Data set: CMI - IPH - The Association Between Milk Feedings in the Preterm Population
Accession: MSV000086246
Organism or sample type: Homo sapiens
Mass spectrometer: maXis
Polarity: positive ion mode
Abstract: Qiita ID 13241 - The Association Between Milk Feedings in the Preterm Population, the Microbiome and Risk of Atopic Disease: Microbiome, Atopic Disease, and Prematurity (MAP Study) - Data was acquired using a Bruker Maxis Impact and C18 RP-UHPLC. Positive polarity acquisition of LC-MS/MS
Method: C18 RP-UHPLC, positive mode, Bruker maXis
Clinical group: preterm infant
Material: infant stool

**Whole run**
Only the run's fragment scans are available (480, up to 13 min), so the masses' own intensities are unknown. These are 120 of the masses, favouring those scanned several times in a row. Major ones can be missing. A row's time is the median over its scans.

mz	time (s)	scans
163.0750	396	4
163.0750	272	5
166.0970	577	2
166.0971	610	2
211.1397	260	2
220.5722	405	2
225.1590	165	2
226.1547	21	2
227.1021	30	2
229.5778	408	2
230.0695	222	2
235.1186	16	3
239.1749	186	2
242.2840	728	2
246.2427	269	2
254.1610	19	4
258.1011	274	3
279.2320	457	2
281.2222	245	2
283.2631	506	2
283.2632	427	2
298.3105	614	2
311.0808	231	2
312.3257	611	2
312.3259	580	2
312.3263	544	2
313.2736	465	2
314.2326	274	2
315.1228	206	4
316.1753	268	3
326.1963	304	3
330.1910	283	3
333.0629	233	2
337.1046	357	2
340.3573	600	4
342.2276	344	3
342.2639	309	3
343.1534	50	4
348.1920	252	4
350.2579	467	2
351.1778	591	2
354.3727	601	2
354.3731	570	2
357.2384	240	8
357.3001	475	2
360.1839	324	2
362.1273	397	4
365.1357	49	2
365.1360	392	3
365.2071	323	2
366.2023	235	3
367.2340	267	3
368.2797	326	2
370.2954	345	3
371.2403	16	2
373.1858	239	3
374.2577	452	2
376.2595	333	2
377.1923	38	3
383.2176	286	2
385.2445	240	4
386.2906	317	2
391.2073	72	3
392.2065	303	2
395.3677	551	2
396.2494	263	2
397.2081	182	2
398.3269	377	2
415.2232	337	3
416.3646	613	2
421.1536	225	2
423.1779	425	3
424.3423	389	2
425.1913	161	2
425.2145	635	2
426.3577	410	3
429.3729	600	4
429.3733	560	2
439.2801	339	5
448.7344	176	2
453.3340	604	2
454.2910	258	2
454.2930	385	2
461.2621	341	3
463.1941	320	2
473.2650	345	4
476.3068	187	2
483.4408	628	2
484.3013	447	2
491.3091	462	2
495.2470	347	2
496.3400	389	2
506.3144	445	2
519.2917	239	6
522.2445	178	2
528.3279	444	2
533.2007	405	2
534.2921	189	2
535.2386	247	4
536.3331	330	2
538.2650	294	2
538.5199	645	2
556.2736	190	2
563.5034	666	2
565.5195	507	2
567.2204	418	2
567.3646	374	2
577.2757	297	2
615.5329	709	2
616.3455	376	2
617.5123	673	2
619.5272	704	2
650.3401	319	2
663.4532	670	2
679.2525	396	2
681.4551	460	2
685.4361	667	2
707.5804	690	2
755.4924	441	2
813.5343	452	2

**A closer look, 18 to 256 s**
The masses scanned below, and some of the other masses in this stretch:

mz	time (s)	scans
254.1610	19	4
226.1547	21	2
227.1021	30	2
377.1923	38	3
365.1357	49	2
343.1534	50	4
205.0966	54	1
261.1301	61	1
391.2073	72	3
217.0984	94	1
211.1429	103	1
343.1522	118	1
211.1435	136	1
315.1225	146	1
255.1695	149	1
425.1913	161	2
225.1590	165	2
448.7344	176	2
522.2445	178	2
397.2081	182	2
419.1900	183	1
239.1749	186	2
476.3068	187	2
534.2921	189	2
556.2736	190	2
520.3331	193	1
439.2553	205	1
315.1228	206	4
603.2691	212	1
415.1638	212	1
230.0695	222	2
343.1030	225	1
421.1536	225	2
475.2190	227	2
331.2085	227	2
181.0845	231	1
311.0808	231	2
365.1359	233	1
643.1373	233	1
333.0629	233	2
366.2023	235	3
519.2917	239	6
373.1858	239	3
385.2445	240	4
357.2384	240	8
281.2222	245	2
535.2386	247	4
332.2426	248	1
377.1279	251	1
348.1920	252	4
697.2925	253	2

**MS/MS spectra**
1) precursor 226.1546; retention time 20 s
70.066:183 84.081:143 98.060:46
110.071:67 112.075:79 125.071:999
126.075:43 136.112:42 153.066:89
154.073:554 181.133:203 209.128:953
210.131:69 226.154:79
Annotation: Likely formula C11H19N3O2 ([M+H]+, ion C11H20N3O2+).
Peak formulas, by exact mass: 226.154 C11H20N3O2+ precursor | 209.128 C11H17N2O2+ (loss of NH3) | 181.133 C10H17N2O+ (loss of CH3NO) | 154.073 C7H10N2O2+• | 153.066 C7H9N2O2+ (loss of C4H11N) | 136.112 C9H14N+ (loss of C2H6N2O2) | 125.071 C6H9N2O+ (loss of C5H11NO) | 112.075 C6H10NO+ (loss of C5H10N2O) | 110.071 C5H8N3+ (loss of C6H12O2) | 98.060 C5H8NO+ (loss of C6H12N2O) | 84.081 C5H10N+ (loss of C6H10N2O2)

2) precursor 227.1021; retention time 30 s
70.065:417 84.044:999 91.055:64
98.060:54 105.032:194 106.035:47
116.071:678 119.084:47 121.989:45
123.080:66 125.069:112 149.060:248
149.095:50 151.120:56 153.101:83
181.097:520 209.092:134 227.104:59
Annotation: [M+H]+ of C10H14N2O4. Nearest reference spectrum PyroGlu-Pro, O=C1CCC(C(=O)N2CCCC2C(=O)O)N1; the fit is partial, so an isomer is as likely.
Peak formulas, by exact mass: 227.104 C10H15N2O4+ precursor | 209.092 C10H13N2O3+ (loss of H2O) | 181.097 C9H13N2O2+ (loss of CH2O2) | 116.071 C5H10NO2+ (loss of C5H5NO2) | 98.060 C5H8NO+ (loss of C5H7NO3) | 84.044 C4H6NO+ (loss of C6H9NO3) | 70.065 C4H8N+ (loss of C6H7NO4)

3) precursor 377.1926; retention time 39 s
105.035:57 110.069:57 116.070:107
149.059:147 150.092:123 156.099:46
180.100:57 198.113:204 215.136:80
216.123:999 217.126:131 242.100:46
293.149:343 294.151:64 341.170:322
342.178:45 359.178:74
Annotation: Likely formula C16H28N2O8 ([M+H]+, ion C16H29N2O8+).
Chance of each structure for C16H28N2O8 [M+H]+: 0.14 CC(C)C(NCC(=O)C(O)C(O)C(O)CO)C(=O)N1CCCC1C(=O)O (in silico) | 0.86 something else
Peak formulas, by exact mass: 341.170 C16H25N2O6+ (loss of 2 H2O) | 293.149 C15H21N2O4+ | 216.123 C10H18NO4+ (loss of C6H11NO4) | 198.113 C10H16NO3+ (loss of C6H13NO5) | 150.092 C9H12NO+ | 149.059 C9H9O2+ | 116.070 C5H10NO2+

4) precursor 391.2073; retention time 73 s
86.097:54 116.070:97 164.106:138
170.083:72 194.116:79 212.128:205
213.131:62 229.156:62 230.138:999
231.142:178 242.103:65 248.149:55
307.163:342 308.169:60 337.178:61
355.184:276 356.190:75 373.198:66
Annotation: Likely formula C17H30N2O8 ([M+H]+, ion C17H31N2O8+).
Chance of each structure for C17H30N2O8 [M+H]+: 0.17 CC(C)CC(NCC(=O)C(O)C(O)C(O)CO)C(=O)N1CCCC1C(=O)O (in silico) | 0.03 CCC(C)C(NCC(=O)C(O)C(O)C(O)CO)C(=O)N1CCCC1C(=O)O (in silico) | 0.80 something else
Peak formulas, by exact mass: 248.149 C11H22NO5+ (loss of C6H9NO3) | 242.103 C11H16NO5+ (loss of C6H15NO3) | 230.138 C11H20NO4+ (loss of C6H11NO4) | 212.128 C11H18NO3+ (loss of C6H13NO5) | 116.070 C5H10NO2+ | 86.097 C5H12N+

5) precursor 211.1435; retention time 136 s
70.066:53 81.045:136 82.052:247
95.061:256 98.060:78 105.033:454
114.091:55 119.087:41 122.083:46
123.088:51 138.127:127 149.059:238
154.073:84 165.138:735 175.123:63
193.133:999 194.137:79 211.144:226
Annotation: Likely formula C11H18N2O2 ([M+H]+, ion C11H19N2O2+).
Chance of each structure for C11H18N2O2 [M+H]+: 0.44 8-(1H-imidazol-5-yl)octanoic acid, O=C(O)CCCCCCCc1cnc[nH]1 | 0.56 something else
Peak formulas, by exact mass: 211.144 C11H19N2O2+ precursor | 193.133 C11H17N2O+ (loss of H2O) | 175.123 C11H15N2+ (loss of 2 H2O) | 165.138 C10H17N2+ (loss of CH2O2) | 138.127 C9H16N+ (loss of C2H3NO2) | 114.091 C6H12NO+ (loss of C5H7NO) | 105.033 C7H5O+ | 98.060 C5H8NO+ (loss of C6H11NO) | 95.061 C5H7N2+ (loss of C6H12O2) | 81.045 C4H5N2+ (loss of C7H14O2)

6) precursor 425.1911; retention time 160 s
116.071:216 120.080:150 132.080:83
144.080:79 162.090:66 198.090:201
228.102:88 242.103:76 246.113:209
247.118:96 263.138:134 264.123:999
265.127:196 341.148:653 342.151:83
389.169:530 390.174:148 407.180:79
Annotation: Likely formula C20H28N2O8 ([M+H]+, ion C20H29N2O8+). Likely class: Carboxylic acids and derivatives.
Chance of each structure for C20H28N2O8 [M+H]+: 0.19 O=C(CNC(Cc1ccccc1)C(=O)N1CCCC1C(=O)O)C(O)C(O)C(O)CO (in silico) | 0.04 O=C(O)C1CCCN1C(=O)C(Cc1ccccc1)NCC1(O)OC(CO)C(O)C1O (in silico) | 0.77 something else
Peak formulas, by exact mass: 407.180 C20H27N2O7+ (loss of H2O) | 341.148 C19H21N2O4+ | 264.123 C14H18NO4+ (loss of C6H11NO4) | 263.138 C14H19N2O3+ (loss of C6H10O5) | 246.113 C14H16NO3+ (loss of C6H13NO5) | 228.102 C14H14NO2+ (loss of C6H15NO6) | 198.090 C13H12NO+ | 162.090 C10H12NO+ | 144.080 C10H10N+ | 132.080 C9H10N+ | 120.080 C8H10N+ | 116.071 C5H10NO2+

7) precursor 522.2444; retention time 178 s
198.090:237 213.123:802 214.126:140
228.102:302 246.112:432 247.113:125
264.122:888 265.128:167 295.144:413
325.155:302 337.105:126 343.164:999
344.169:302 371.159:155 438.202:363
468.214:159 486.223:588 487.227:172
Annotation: Likely formula C25H35N3O9 ([M+H]+, ion C25H36N3O9+). Likely class: Carboxylic acids and derivatives.
Chance of each structure for C25H35N3O9 [M+H]+: 0.14 O=C(CNC(Cc1ccccc1)C(=O)N1CCCC1C(=O)N1CCCC1C(=O)O)C(O)C(O)C(O)CO (in silico) | 0.04 O=C(O)C1CCCN1C(=O)C1CCCN1C(=O)C(Cc1ccccc1)NCC1(O)OC(CO)C(O)C1O (in silico) | 0.82 something else
Peak formulas, by exact mass: 486.223 C25H32N3O7+ (loss of 2 H2O) | 468.214 C25H30N3O6+ (loss of 3 H2O) | 438.202 C24H28N3O5+ | 371.159 C20H23N2O5+ (loss of C5H13NO4) | 343.164 C19H23N2O4+ (loss of C6H13NO5) | 325.155 C19H21N2O3+ (loss of C6H15NO6) | 295.144 C18H19N2O2+ | 264.122 C14H18NO4+ | 246.112 C14H16NO3+ | 228.102 C14H14NO2+ | 213.123 C10H17N2O3+ | 198.090 C13H12NO+

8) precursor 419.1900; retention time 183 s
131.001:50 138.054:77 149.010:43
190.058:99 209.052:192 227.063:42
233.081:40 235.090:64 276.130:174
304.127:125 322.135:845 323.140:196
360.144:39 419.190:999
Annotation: Ion formula probably C18H28N4NaO6+.

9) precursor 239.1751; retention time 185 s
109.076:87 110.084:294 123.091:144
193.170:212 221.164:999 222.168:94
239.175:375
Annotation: Likely formula C13H22N2O2 ([M+H]+, ion C13H23N2O2+).
Peak formulas, by exact mass: 239.175 C13H23N2O2+ precursor | 221.164 C13H21N2O+ (loss of H2O) | 193.170 C12H21N2+ (loss of CH2O2) | 123.091 C7H11N2+ (loss of C6H12O2) | 109.076 C6H9N2+ (loss of C7H14O2)

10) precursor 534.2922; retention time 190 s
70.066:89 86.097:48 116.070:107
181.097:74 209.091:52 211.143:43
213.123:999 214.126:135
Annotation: The ion is C26H40N5O7+.
Peak formulas, by exact mass: 213.123 C10H17N2O3+ | 211.143 C11H19N2O2+ | 209.091 C10H13N2O3+ | 181.097 C9H13N2O2+ | 116.070 C5H10NO2+ | 86.097 C5H12N+ | 70.066 C4H8N+

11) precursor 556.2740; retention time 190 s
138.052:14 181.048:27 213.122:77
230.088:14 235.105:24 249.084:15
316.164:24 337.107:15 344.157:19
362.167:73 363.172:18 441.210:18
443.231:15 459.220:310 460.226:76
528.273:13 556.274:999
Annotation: Likely formula C26H39N5O7 ([M+Na]+, ion C26H39N5NaO7+).
Chance of each structure for C26H39N5O7 [M+Na]+: 0.09 CCC(C)C(NC(=O)C1CCCN1C(=O)C1CCC(=O)N1)C(=O)N1CCCC1C(=O)N1CCCC1C(=O)O (in silico) | 0.04 CC(C)CC(NC(=O)C1CCCN1C(=O)C1CCC(=O)N1)C(=O)N1CCCC1C(=O)N1CCCC1C(=O)O (in silico) | 0.87 something else
Peak formulas, by exact mass: 556.274 C26H39N5NaO7+ precursor | 459.220 C21H32N4NaO6+ (loss of C5H7NO) | 441.210 C21H30N4NaO5+ (loss of C5H9NO2) | 249.084 C10H14N2NaO4+ | 235.105 C10H16N2NaO3+ | 230.088 C7H12N5O4+ | 213.122 C8H15N5O2+• | 181.048 C8H6N4Na+

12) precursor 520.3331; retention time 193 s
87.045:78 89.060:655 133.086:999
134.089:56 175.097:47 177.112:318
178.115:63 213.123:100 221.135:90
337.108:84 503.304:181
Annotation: Neutral formula C22H46O12 ([M+NH4]+); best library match undecaethylene glycol, SMILES OCCOCCOCCOCCOCCOCCOCCOCCOCCOCCOCCO.
Peak formulas, by exact mass: 503.304 C22H47O12+ (loss of NH3) | 177.112 C8H17O4+ (*CCOCCOCCOCCO) | 133.086 C6H13O3+ (*CCOCCOCCO) | 89.060 C4H9O2+ (*CCOCCO) | 87.045 C4H7O2+

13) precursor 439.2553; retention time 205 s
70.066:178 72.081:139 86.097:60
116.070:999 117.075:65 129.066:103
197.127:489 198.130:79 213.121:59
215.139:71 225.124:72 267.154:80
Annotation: Likely formula C21H34N4O6 ([M+H]+, ion C21H35N4O6+).
Chance of each structure for C21H34N4O6 [M+H]+: 0.08 CCC(C)C(NC(=O)C1CCC(=O)N1)C(=O)NC(C(=O)N1CCCC1C(=O)O)C(C)C (in silico) | 0.03 CC(C)CC(NC(=O)C1CCC(=O)N1)C(=O)NC(C(=O)N1CCCC1C(=O)O)C(C)C (in silico) | 0.89 something else
Peak formulas, by exact mass: 225.124 C11H17N2O3+ | 215.139 C10H19N2O3+ | 129.066 C5H9N2O2+ | 116.070 C5H10NO2+ | 86.097 C5H12N+ | 72.081 C4H10N+ | 70.066 C4H8N+

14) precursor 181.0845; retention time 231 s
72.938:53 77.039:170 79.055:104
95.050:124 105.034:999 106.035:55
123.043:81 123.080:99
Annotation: Fragments with one fitting formula: 123.080 C8H11O+, 77.039 C6H5+.

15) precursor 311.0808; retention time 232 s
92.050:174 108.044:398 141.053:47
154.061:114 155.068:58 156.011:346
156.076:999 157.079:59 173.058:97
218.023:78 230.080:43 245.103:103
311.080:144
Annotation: Likely Sulfadimethoxine, COc1cc(NS(=O)(=O)c2ccc(N)cc2)nc(OC)n1 (C12H14N4O4S, [M+H]+).
Chance of each structure for C12H14N4O4S [M+H]+: 0.79 Sulfadimethoxine, COc1cc(NS(=O)(=O)c2ccc(N)cc2)nc(OC)n1 | 0.09 sulphamoprine, COc1cc(OC)nc(NS(=O)(=O)c2ccc(N)cc2)n1 | 0.05 Sulfadoxine, COc1ncnc(NS(=O)(=O)c2ccc(N)cc2)c1OC | 0.07 something else
Peak formulas, by exact mass: 311.080 C12H15N4O4S+ precursor | 245.103 C12H13N4O2+ (loss of H2O2S) | 218.023 C6H8N3O4S+ (*S(=O)(=O)Nc1cc(OC)nc(OC)n1) | 156.076 C6H10N3O2+ (*Nc1cc(OC)nc(OC)n1) | 156.011 C6H6NO2S+ (*S(=O)(=O)c1ccc(N)cc1) | 154.061 C6H8N3O2+ (*Nc1cc(OC)nc(OC)n1) | 108.044 C6H6NO+ | 92.050 C6H6N+ (*c1ccc(N)cc1)

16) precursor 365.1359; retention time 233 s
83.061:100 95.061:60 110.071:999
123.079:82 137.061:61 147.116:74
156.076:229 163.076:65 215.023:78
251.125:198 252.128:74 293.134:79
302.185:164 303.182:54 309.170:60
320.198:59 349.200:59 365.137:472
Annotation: Ion formula probably C20H22NaO5+. Another ion of the same compound would help confirm this.

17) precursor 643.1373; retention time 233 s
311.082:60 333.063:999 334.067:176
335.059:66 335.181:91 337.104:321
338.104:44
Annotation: Appears at about the same time as scan 15, and together they fit one molecule, C12H14N4O4S, as [M+H]+ there and [2M+Na]+ here. So this ion is probably C24H28N8NaO8S2+.

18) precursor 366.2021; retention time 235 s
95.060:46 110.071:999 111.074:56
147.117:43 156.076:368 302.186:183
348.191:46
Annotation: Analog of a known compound (CCCCCCCCCC(=O)N=C(Cc1c[nH]cn1)C(=O)O); mass difference +58.0055, +C2H2O2. So [M+H]+ of C18H27N3O5. Treat the relationship as a lead only.
Peak formulas, by exact mass: 348.191 C18H26N3O4+ (loss of H2O) | 156.076 C6H10N3O2+ | 110.071 C5H8N3+ | 95.060 C5H7N2+

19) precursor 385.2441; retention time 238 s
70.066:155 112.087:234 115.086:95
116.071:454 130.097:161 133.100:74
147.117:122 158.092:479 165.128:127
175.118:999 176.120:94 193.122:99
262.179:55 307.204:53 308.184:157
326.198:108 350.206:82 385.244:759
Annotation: Likely formula C18H32N4O5 ([M+H]+, ion C18H33N4O5+).
Peak formulas, by exact mass: 385.244 C18H33N4O5+ precursor | 308.184 C15H24N4O3+• | 193.122 C12H17O2+ (loss of C6H16N4O3) | 175.118 C6H15N4O2+ | 165.128 C11H17O+ | 158.092 C6H12N3O2+ | 147.117 C11H15+ | 130.097 C5H12N3O+ | 116.071 C5H10NO2+ | 115.086 C5H11N2O+ | 112.087 C5H10N3+

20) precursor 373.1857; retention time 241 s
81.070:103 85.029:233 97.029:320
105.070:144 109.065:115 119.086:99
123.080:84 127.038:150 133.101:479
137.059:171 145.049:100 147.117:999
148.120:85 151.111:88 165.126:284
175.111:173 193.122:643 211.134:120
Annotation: The ion is C18H29O8+.
Peak formulas, by exact mass: 193.122 C12H17O2+ (loss of C6H12O6) | 175.111 C12H15O+ (loss of C6H14O7) | 151.111 C10H15O+ | 147.117 C11H15+ | 145.049 C6H9O4+ | 137.059 C8H9O2+ | 133.101 C10H13+ | 127.038 C6H7O3+ | 123.080 C8H11O+ | 119.086 C9H11+ | 109.065 C7H9O+ | 105.070 C8H9+ | 97.029 C5H5O2+ | 85.029 C4H5O2+ | 81.070 C6H9+

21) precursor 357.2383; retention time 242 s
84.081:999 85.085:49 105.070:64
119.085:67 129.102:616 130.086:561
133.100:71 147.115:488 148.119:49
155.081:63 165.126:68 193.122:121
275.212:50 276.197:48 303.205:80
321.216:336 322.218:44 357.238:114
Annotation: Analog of FA 10:1 amide of lysine; mass difference +58.0055, +C2H2O2. Formula C18H32N2O5, [M+H]+. The link is tentative.
Peak formulas, by exact mass: 357.238 C18H33N2O5+ precursor | 321.216 C18H29N2O3+ (loss of 2 H2O) | 193.122 C12H17O2+ (loss of C6H16N2O3) | 130.086 C6H12NO2+ | 129.102 C6H13N2O+ | 84.081 C5H10N+

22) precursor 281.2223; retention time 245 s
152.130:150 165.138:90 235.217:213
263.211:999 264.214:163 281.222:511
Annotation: Likely formula C16H28N2O2 ([M+H]+, ion C16H29N2O2+).
Peak formulas, by exact mass: 281.222 C16H29N2O2+ precursor | 263.211 C16H27N2O+ (loss of H2O) | 235.217 C15H27N2+ (loss of CH2O2) | 165.138 C10H17N2+ (loss of C6H12O2)

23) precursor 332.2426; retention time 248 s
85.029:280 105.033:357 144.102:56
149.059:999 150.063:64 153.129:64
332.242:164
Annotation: The ion is C17H34NO5+.
Peak formulas, by exact mass: 332.242 C17H34NO5+ precursor | 149.059 C9H9O2+ | 144.102 C7H14NO2+ (loss of C10H20O3) | 105.033 C7H5O+ | 85.029 C4H5O2+

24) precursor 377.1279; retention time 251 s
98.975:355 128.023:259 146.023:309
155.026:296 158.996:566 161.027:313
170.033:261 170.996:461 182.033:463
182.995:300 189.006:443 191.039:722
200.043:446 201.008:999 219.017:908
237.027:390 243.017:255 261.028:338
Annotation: Unassigned.

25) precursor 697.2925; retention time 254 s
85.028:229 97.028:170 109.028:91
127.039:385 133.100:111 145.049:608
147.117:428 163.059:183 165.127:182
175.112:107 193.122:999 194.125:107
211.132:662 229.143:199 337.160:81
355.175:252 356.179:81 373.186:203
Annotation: Ion formula probably C30H49O18+.
Peak formulas, by exact mass: 373.186 C18H29O8+ | 355.175 C18H27O7+ | 229.143 C12H21O4+ | 211.132 C12H19O3+ | 193.122 C12H17O2+ | 175.112 C12H15O+ | 165.127 C11H17O+ | 163.059 C6H11O5+ | 147.117 C11H15+ | 145.049 C6H9O4+ | 133.100 C10H13+ | 127.039 C6H7O3+ | 109.028 C6H5O2+ | 97.028 C5H5O2+ | 85.028 C4H5O2+

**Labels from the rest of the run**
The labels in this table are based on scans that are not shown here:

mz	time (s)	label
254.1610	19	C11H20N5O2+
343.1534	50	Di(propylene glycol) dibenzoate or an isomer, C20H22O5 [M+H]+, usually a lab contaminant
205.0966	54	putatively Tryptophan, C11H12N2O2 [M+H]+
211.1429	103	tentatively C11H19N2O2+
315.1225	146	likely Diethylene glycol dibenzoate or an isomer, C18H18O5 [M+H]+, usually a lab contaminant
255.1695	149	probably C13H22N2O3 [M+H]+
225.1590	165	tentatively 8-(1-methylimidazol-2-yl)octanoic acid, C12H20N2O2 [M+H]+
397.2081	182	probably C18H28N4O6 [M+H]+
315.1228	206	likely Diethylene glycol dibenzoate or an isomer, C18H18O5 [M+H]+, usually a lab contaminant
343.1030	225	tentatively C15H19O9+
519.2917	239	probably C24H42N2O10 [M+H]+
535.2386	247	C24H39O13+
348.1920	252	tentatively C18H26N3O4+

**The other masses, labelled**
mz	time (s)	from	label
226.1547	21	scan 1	probably C11H19N3O2 [M+H]+
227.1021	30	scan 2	tentatively PyroGlu-Pro or an isomer, C10H14N2O4 [M+H]+
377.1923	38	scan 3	probably C16H28N2O8 [M+H]+
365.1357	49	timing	probably [M+Na]+ of the molecule that gives 343.1534 (Di(propylene glycol) dibenzoate or an isomer), usually a lab contaminant
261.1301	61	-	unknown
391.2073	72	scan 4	probably C17H30N2O8 [M+H]+
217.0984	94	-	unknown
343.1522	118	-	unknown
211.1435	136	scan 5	probably C11H18N2O2 [M+H]+
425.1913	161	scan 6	probably C20H28N2O8 [M+H]+
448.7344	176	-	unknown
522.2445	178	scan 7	probably C25H35N3O9 [M+H]+
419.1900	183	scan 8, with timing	probably [M+Na]+ of the molecule that gives 397.2081 (C18H28N4O6)
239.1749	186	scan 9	probably C13H22N2O2 [M+H]+
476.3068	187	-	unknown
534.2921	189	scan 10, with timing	probably [M+H]+ of the molecule that gives 556.2736 (C26H39N5O7)
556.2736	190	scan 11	probably C26H39N5O7 [M+Na]+
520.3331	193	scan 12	putatively undecaethylene glycol, C22H46O12 [M+NH4]+, usually a lab contaminant
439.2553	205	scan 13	probably C21H34N4O6 [M+H]+
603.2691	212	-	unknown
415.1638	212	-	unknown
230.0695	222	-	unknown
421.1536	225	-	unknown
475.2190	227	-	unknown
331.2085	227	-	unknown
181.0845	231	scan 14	unknown
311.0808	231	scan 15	likely Sulfadimethoxine, C12H14N4O4S [M+H]+, often an added standard
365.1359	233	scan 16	tentatively C20H22NaO5+
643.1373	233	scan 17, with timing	probably [2M+Na]+ of the molecule that gives 311.0808 (likely Sulfadimethoxine), often an added standard
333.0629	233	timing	probably [M+Na]+ of the molecule that gives 311.0808 (likely Sulfadimethoxine), often an added standard
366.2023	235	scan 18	probably C18H27N3O5 [M+H]+
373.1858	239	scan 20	C18H29O8+
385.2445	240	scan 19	probably C18H32N4O5 [M+H]+
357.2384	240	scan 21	probably C18H32N2O5 [M+H]+
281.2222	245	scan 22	probably C16H28N2O2 [M+H]+
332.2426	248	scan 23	C17H34NO5+
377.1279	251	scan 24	unknown
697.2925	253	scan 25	tentatively C30H49O18+

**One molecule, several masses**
- At 50 s, 2 masses probably come from one molecule, Di(propylene glycol) dibenzoate or an isomer (C20H22O5), usually a lab contaminant: 343.1534 [M+H]+ and 365.1357 [M+Na]+.
- At 182 s, 2 masses probably come from one molecule, C18H28N4O6: 397.2081 [M+H]+ and 419.1900 [M+Na]+.
- At 190 s, 2 masses probably come from one molecule, C26H39N5O7: 556.2736 [M+Na]+ and 534.2921 [M+H]+.
- At 231 s, 3 masses probably come from one molecule, likely Sulfadimethoxine (C12H14N4O4S), often an added standard: 311.0808 [M+H]+, 333.0629 [M+Na]+ and 643.1373 [2M+Na]+.